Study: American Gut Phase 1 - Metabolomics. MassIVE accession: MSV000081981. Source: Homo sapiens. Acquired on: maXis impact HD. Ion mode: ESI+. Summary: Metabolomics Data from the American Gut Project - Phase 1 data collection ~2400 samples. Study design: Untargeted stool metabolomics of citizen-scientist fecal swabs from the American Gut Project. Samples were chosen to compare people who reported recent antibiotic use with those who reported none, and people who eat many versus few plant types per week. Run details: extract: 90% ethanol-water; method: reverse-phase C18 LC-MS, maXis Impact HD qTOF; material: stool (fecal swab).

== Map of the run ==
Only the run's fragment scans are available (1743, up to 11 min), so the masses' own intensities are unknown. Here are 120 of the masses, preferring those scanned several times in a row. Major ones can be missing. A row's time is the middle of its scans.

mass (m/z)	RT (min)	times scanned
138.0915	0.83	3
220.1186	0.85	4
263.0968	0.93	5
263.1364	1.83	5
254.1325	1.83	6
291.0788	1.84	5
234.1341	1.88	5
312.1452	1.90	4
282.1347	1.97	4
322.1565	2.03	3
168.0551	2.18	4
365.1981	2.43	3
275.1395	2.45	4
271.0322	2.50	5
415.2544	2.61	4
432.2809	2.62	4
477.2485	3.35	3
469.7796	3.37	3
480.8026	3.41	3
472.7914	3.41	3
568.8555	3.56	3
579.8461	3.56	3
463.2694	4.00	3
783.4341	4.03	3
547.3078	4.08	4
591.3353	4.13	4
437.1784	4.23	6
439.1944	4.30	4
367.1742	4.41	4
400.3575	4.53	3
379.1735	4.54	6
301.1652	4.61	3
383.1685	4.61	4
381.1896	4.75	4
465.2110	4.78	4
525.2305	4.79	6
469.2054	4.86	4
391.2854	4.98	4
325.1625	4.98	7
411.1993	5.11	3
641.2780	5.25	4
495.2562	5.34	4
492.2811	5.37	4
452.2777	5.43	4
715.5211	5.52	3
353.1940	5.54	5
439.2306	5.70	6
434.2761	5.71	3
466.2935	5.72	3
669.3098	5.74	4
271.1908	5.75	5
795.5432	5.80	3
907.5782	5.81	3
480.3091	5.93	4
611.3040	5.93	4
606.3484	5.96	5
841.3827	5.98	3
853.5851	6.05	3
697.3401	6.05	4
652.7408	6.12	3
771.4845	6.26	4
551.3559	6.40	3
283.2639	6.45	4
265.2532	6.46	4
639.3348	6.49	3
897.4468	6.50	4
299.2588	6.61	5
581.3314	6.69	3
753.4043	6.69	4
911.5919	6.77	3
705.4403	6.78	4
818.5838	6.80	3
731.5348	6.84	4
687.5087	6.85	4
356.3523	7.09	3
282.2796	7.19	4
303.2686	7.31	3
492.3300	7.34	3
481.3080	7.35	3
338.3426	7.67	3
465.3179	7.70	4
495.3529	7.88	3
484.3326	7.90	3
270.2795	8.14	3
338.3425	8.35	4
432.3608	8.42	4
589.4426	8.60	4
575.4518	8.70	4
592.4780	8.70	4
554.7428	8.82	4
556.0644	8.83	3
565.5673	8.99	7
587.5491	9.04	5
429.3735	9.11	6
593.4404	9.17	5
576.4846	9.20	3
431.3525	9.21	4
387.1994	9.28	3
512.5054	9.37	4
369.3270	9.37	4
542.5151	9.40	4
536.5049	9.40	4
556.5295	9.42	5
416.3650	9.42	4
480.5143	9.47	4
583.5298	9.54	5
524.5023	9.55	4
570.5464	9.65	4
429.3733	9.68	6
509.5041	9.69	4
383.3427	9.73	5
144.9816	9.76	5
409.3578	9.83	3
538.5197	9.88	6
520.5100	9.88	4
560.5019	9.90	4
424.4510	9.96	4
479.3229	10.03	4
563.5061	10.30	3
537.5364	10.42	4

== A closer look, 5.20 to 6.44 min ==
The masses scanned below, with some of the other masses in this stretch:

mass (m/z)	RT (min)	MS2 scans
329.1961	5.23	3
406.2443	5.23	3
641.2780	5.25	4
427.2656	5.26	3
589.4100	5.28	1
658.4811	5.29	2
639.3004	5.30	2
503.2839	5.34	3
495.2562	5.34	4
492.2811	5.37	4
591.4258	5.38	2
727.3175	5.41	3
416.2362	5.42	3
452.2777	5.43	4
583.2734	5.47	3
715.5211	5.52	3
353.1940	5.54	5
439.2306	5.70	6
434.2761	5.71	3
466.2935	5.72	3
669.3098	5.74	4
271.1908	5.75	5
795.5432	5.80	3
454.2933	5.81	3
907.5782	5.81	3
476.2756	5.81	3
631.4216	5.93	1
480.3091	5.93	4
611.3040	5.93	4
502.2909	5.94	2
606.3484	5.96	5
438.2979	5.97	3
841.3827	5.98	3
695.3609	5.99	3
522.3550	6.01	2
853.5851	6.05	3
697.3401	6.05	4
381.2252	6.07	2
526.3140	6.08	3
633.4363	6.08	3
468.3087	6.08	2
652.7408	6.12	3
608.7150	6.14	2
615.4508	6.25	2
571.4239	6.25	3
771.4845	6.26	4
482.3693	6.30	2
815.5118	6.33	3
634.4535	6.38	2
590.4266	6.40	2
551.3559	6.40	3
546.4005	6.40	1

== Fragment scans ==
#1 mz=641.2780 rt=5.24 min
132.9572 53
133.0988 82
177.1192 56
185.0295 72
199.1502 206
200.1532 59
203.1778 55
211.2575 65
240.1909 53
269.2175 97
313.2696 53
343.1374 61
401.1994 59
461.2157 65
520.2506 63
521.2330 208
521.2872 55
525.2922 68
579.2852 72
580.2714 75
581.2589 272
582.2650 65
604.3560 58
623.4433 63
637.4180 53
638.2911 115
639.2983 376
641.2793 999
Tentative composition C29H46NaO14+. A better scan would help confirm this.

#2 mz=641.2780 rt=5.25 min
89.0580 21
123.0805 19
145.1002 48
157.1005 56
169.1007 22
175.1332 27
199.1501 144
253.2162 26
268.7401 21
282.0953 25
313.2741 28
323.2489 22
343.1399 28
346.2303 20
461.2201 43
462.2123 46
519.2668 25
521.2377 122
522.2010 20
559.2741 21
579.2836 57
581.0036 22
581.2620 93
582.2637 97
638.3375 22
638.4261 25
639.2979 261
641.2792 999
Tentative composition C29H46NaO14+.

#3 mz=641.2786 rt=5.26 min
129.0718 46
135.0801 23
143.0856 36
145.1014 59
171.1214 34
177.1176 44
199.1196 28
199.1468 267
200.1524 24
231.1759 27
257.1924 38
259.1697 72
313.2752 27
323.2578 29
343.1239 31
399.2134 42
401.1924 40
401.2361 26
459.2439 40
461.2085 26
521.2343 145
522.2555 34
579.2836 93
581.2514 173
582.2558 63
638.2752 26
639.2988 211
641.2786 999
Tentative composition C29H46NaO14+. A better scan would help confirm this.

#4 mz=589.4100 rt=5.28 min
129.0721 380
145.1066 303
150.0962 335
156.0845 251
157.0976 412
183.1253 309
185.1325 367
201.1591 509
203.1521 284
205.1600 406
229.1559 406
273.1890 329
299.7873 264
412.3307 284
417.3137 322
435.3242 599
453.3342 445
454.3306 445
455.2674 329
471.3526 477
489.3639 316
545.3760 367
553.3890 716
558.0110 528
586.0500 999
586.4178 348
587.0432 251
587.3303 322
The ion is C35H57O7+. Much of the strong signal is not assigned to this ion.

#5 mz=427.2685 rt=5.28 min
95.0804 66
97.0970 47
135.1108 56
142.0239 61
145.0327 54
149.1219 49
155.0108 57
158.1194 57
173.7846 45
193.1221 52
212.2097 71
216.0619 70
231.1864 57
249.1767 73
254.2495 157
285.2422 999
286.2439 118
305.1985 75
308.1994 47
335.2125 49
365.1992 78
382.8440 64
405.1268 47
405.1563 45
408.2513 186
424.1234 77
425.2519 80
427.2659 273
Tentative formulas, best first: C23H39O7+, score 0.15.

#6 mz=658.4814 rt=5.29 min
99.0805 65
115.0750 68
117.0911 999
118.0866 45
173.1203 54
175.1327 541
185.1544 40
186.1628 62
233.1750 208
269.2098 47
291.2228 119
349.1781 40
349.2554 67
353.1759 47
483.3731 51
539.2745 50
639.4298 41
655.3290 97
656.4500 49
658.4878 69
Fragments with one fitting formula: 117.0911 C6H13O2+, 99.0805 C6H11O+.

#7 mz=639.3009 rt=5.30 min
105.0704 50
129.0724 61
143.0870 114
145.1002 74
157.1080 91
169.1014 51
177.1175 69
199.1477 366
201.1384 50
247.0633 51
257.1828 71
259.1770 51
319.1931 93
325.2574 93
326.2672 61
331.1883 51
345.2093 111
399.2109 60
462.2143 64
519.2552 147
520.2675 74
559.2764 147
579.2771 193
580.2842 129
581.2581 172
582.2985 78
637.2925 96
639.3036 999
Losses from the precursor: C2H4O2 to 579.2771. Fragments with one fitting formula: 169.1014 C13H13+, 157.1080 C6H13N4O+, 105.0704 C8H9+.

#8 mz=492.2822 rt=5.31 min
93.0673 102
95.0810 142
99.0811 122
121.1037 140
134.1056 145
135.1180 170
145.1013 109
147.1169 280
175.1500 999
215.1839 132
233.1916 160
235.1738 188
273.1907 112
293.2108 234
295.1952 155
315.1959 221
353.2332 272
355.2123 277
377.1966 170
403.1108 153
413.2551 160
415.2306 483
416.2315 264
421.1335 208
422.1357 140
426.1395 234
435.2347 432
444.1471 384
The ion is C23H42NO10+. A better scan would help confirm this. Much of the strong signal is not assigned to this ion.

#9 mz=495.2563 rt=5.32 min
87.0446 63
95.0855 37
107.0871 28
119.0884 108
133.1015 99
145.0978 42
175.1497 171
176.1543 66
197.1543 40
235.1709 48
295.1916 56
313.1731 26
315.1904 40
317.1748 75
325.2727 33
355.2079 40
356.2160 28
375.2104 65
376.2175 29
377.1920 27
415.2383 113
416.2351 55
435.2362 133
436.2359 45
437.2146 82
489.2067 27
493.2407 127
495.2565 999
Tentative composition C24H40NaO9+. A better scan would help confirm this.

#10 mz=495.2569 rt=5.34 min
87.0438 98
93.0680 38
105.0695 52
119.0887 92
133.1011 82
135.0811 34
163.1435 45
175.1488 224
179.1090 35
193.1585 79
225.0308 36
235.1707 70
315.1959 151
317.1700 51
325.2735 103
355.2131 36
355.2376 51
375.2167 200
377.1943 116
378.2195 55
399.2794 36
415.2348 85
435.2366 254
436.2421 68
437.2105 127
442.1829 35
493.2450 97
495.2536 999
Tentative composition C24H40NaO9+.
Peak formulas, by exact mass: 87.0438 C4H7O2+ | 105.0695 C8H9+ | 135.0811 C9H11O+ | 175.1488 C13H19+ | 193.1585 C13H21O+ | 325.2735 C20H37O3+ loss of C4H3NaO6 | 375.2167 C22H31O5+ | 495.2536 precursor

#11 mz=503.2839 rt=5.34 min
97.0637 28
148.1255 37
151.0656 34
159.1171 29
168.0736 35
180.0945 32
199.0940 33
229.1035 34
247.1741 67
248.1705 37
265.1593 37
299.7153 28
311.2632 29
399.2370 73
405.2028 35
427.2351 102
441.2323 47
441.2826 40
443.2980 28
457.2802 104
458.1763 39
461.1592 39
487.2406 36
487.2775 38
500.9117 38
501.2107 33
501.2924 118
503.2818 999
Fragments with one fitting formula: 159.1171 C12H15+.

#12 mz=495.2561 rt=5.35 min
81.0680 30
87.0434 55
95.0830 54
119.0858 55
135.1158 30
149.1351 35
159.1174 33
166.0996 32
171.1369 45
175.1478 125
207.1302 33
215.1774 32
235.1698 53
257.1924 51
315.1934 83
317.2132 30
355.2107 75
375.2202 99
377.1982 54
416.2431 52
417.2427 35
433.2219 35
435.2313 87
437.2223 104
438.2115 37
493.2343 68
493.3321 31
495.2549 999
Tentative composition C24H40NaO9+. A better scan would help confirm this.

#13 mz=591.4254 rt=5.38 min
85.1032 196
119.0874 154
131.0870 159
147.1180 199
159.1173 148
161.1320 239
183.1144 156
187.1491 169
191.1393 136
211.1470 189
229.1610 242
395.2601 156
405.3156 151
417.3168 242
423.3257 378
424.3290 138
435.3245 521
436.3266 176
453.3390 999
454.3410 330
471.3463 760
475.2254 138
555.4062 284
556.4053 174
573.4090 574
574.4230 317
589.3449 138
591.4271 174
The ion is C35H59O7+. A better scan would help confirm this. Much of the strong signal is not assigned to this ion.

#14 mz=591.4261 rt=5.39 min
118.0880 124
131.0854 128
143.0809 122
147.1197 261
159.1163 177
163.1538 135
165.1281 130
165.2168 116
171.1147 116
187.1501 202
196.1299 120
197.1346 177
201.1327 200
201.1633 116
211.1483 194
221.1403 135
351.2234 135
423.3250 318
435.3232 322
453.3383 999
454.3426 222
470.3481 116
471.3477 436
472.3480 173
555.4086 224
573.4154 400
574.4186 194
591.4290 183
C35H59O7+; most likely C35H58O7 as [M+H]+. No structure assigned.

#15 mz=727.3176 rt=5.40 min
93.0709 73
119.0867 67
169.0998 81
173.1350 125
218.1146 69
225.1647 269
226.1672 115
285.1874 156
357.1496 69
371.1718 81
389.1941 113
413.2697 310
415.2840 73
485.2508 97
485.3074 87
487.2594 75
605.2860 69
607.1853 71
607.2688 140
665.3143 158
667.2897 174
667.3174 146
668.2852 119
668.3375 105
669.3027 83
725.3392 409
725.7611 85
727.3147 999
Tentative composition C33H52NaO16+. A better scan would help confirm this.

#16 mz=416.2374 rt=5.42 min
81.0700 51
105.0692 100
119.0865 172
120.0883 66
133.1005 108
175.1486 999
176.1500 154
Tentatively Cc1cc(C(C)(C)C)cc(C)c1CN1CCN(c2ccc(S(N)(=O)=O)cc2)CC1 (C23H33N3O2S, [M+H]+).
Candidates for C23H33N3O2S [M+H]+, with the chance of each: Cc1cc(C(C)(C)C)cc(C)c1CN1CCN(c2ccc(S(N)(=O)=O)cc2)CC1 53% | other 47%
Peak formulas, by exact mass: 81.0700 C6H9+ | 105.0692 C8H9+ | 175.1486 C13H19+

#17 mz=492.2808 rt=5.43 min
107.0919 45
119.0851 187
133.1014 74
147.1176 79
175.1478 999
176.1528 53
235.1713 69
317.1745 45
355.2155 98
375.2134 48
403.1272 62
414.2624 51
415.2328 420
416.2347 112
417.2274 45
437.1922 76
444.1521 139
C23H42NO10+; most likely C23H38O10 as [M+NH4]+. No structure assigned. A better scan would help confirm this.
Peak formulas, by exact mass: 119.0851 C9H11+ | 147.1176 C11H15+ | 175.1478 C13H19+ | 415.2328 C21H35O8+ loss of C2H7NO2

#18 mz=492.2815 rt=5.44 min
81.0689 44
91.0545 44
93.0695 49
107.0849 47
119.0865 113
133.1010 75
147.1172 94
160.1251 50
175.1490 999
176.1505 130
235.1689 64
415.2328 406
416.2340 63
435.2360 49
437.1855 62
C23H42NO10+; most likely C23H38O10 as [M+NH4]+. No structure assigned. A better scan would help confirm this.
Peak formulas, by exact mass: 81.0689 C6H9+ | 91.0545 C7H7+ | 93.0695 C7H9+ | 107.0849 C8H11+ | 147.1172 C11H15+ | 175.1490 C13H19+ | 235.1689 C15H23O2+ | 415.2328 C21H35O8+ loss of C2H7NO2

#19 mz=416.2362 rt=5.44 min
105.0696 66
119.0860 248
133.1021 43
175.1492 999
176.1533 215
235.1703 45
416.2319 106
Tentative composition C23H34N3O2S+. A better scan would help confirm this.

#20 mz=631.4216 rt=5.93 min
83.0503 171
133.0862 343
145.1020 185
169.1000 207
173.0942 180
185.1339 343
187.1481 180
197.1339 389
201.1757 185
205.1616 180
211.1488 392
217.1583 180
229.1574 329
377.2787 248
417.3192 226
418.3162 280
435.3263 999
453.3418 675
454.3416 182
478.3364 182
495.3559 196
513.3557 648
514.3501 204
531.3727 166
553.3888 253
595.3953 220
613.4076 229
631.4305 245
The ion is C37H59O8+.

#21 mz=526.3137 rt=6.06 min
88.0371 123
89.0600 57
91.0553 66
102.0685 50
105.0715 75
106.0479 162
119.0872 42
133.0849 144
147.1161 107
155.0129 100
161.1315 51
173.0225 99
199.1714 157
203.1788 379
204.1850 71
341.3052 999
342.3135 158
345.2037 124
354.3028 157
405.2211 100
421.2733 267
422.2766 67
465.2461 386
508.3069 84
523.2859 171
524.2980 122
The ion is C24H49NO9P+. Class: Glycerophospholipids.
Peak formulas, by exact mass: 89.0600 C4H9O2+ | 147.1161 C11H15+ | 161.1315 C12H17+ | 203.1788 C15H23+ | 341.3052 C21H41O3+ loss of C3H8NO6P | 345.2037 C14H34O7P+ loss of C10H15NO2

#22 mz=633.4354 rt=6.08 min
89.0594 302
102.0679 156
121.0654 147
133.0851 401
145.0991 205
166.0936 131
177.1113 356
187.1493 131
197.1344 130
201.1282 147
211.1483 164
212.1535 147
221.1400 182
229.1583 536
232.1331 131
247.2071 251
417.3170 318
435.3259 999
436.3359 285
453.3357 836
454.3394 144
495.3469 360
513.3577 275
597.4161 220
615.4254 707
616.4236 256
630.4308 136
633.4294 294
Tentative composition C37H61O8+.

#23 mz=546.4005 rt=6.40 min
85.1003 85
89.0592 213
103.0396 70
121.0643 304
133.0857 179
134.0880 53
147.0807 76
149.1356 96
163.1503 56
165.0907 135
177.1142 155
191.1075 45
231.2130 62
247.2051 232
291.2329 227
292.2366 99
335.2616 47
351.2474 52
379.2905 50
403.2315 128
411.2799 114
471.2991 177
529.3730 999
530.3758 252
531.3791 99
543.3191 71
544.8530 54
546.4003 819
C29H56NO8+; most likely C29H52O8 as [M+NH4]+. No structure assigned. Class: Phenol ethers.
Candidates for C29H52O8 [M+NH4]+, with the chance of each: CCCCCCCCCc1ccc(OCCOCCOCCOCCOCCOCCOCCO)cc1 43% | CCCCCCCCCc1ccccc1OCCOCCOCCOCCOCCOCCOCCO 6% | other 51%
Peak formulas, by exact mass: 85.1003 C6H13+ | 103.0396 C4H7O3+ | 121.0643 C8H9O+ | 147.0807 C10H11O+ | 165.0907 C10H13O2+ | 191.1075 C12H15O2+ | 247.2051 C17H27O+ | 291.2329 C19H31O2+ | 403.2315 C20H35O8+ loss of C9H21N | 529.3730 C29H53O8+ loss of NH3 | 546.4003 precursor

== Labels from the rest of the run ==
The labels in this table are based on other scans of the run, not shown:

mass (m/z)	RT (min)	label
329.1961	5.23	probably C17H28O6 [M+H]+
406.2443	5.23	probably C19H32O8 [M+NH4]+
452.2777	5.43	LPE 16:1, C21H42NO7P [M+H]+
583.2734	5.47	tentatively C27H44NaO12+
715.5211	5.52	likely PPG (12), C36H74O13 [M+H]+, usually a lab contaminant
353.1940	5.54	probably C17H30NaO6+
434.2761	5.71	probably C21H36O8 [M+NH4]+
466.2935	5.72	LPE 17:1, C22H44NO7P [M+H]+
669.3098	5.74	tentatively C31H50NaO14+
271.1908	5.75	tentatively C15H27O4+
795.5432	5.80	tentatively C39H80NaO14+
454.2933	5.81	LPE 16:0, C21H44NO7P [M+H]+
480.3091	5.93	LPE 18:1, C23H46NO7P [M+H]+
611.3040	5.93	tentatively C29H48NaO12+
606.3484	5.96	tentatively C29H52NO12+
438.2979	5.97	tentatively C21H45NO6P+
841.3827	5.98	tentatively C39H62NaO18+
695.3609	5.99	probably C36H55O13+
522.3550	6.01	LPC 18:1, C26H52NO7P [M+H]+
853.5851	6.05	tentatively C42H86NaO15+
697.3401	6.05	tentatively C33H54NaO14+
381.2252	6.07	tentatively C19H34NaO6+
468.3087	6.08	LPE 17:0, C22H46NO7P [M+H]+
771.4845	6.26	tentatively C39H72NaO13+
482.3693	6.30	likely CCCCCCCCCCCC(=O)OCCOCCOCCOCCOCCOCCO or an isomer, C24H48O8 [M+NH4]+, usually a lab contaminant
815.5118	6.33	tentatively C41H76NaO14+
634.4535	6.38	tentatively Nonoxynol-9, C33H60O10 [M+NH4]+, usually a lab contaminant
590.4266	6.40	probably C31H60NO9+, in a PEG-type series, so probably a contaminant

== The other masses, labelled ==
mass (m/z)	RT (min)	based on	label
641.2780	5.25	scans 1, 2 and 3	tentatively C29H46NaO14+
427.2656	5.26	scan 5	no label
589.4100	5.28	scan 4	probably C35H57O7+ (the spectrum may be mixed)
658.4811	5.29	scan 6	no label
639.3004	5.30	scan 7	no label
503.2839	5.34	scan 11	no label
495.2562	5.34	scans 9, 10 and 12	tentatively C24H40NaO9+
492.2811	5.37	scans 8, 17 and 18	probably C23H38O10 [M+NH4]+
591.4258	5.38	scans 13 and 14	probably C35H58O7 [M+H]+
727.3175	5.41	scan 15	tentatively C33H52NaO16+
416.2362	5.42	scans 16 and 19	tentatively Cc1cc(C(C)(C)C)cc(C)c1CN1CCN(c2ccc(S(N)(=O)=O)cc2)CC1, C23H33N3O2S [M+H]+
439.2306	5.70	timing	probably [M+Na]+ of the molecule that gives 434.2761 (C21H36O8)
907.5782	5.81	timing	probably [2M+H]+ of the molecule that gives 454.2933 (LPE 16:0)
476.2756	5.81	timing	probably [M+Na]+ of the molecule that gives 454.2933 (LPE 16:0)
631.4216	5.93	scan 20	probably C37H59O8+
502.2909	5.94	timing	probably [M+Na]+ of the molecule that gives 480.3091 (LPE 18:1)
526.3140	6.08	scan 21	C24H49NO9P+
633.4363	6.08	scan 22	tentatively C37H61O8+
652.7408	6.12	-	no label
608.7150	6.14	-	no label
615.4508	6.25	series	likely a PEG-type polymer or detergent, one of a series 44.026 Da apart in neutral mass
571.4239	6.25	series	likely a PEG-type polymer or detergent, one of a series 44.026 Da apart in neutral mass
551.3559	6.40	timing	probably [M+Na]+ of the molecule that gives 546.4005 (C29H52O8), in a PEG-type series, so probably a contaminant
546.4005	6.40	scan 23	probably C29H52O8 [M+NH4]+, in a PEG-type series, so probably a contaminant

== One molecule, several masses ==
- At 5.71 min, 2 masses probably come from one molecule, C21H36O8: 434.2761 [M+NH4]+ and 439.2306 [M+Na]+.
- At 5.81 min, 3 masses probably come from one molecule, LPE 16:0 (C21H44NO7P): 454.2933 [M+H]+, 476.2756 [M+Na]+ and 907.5782 [2M+H]+.
- At 5.93 min, 2 masses probably come from one molecule, LPE 18:1 (C23H46NO7P): 480.3091 [M+H]+ and 502.2909 [M+Na]+.
- At 6.40 min, 2 masses probably come from one molecule, C29H52O8, in a PEG-type series, so probably a contaminant: 546.4005 [M+NH4]+ and 551.3559 [M+Na]+.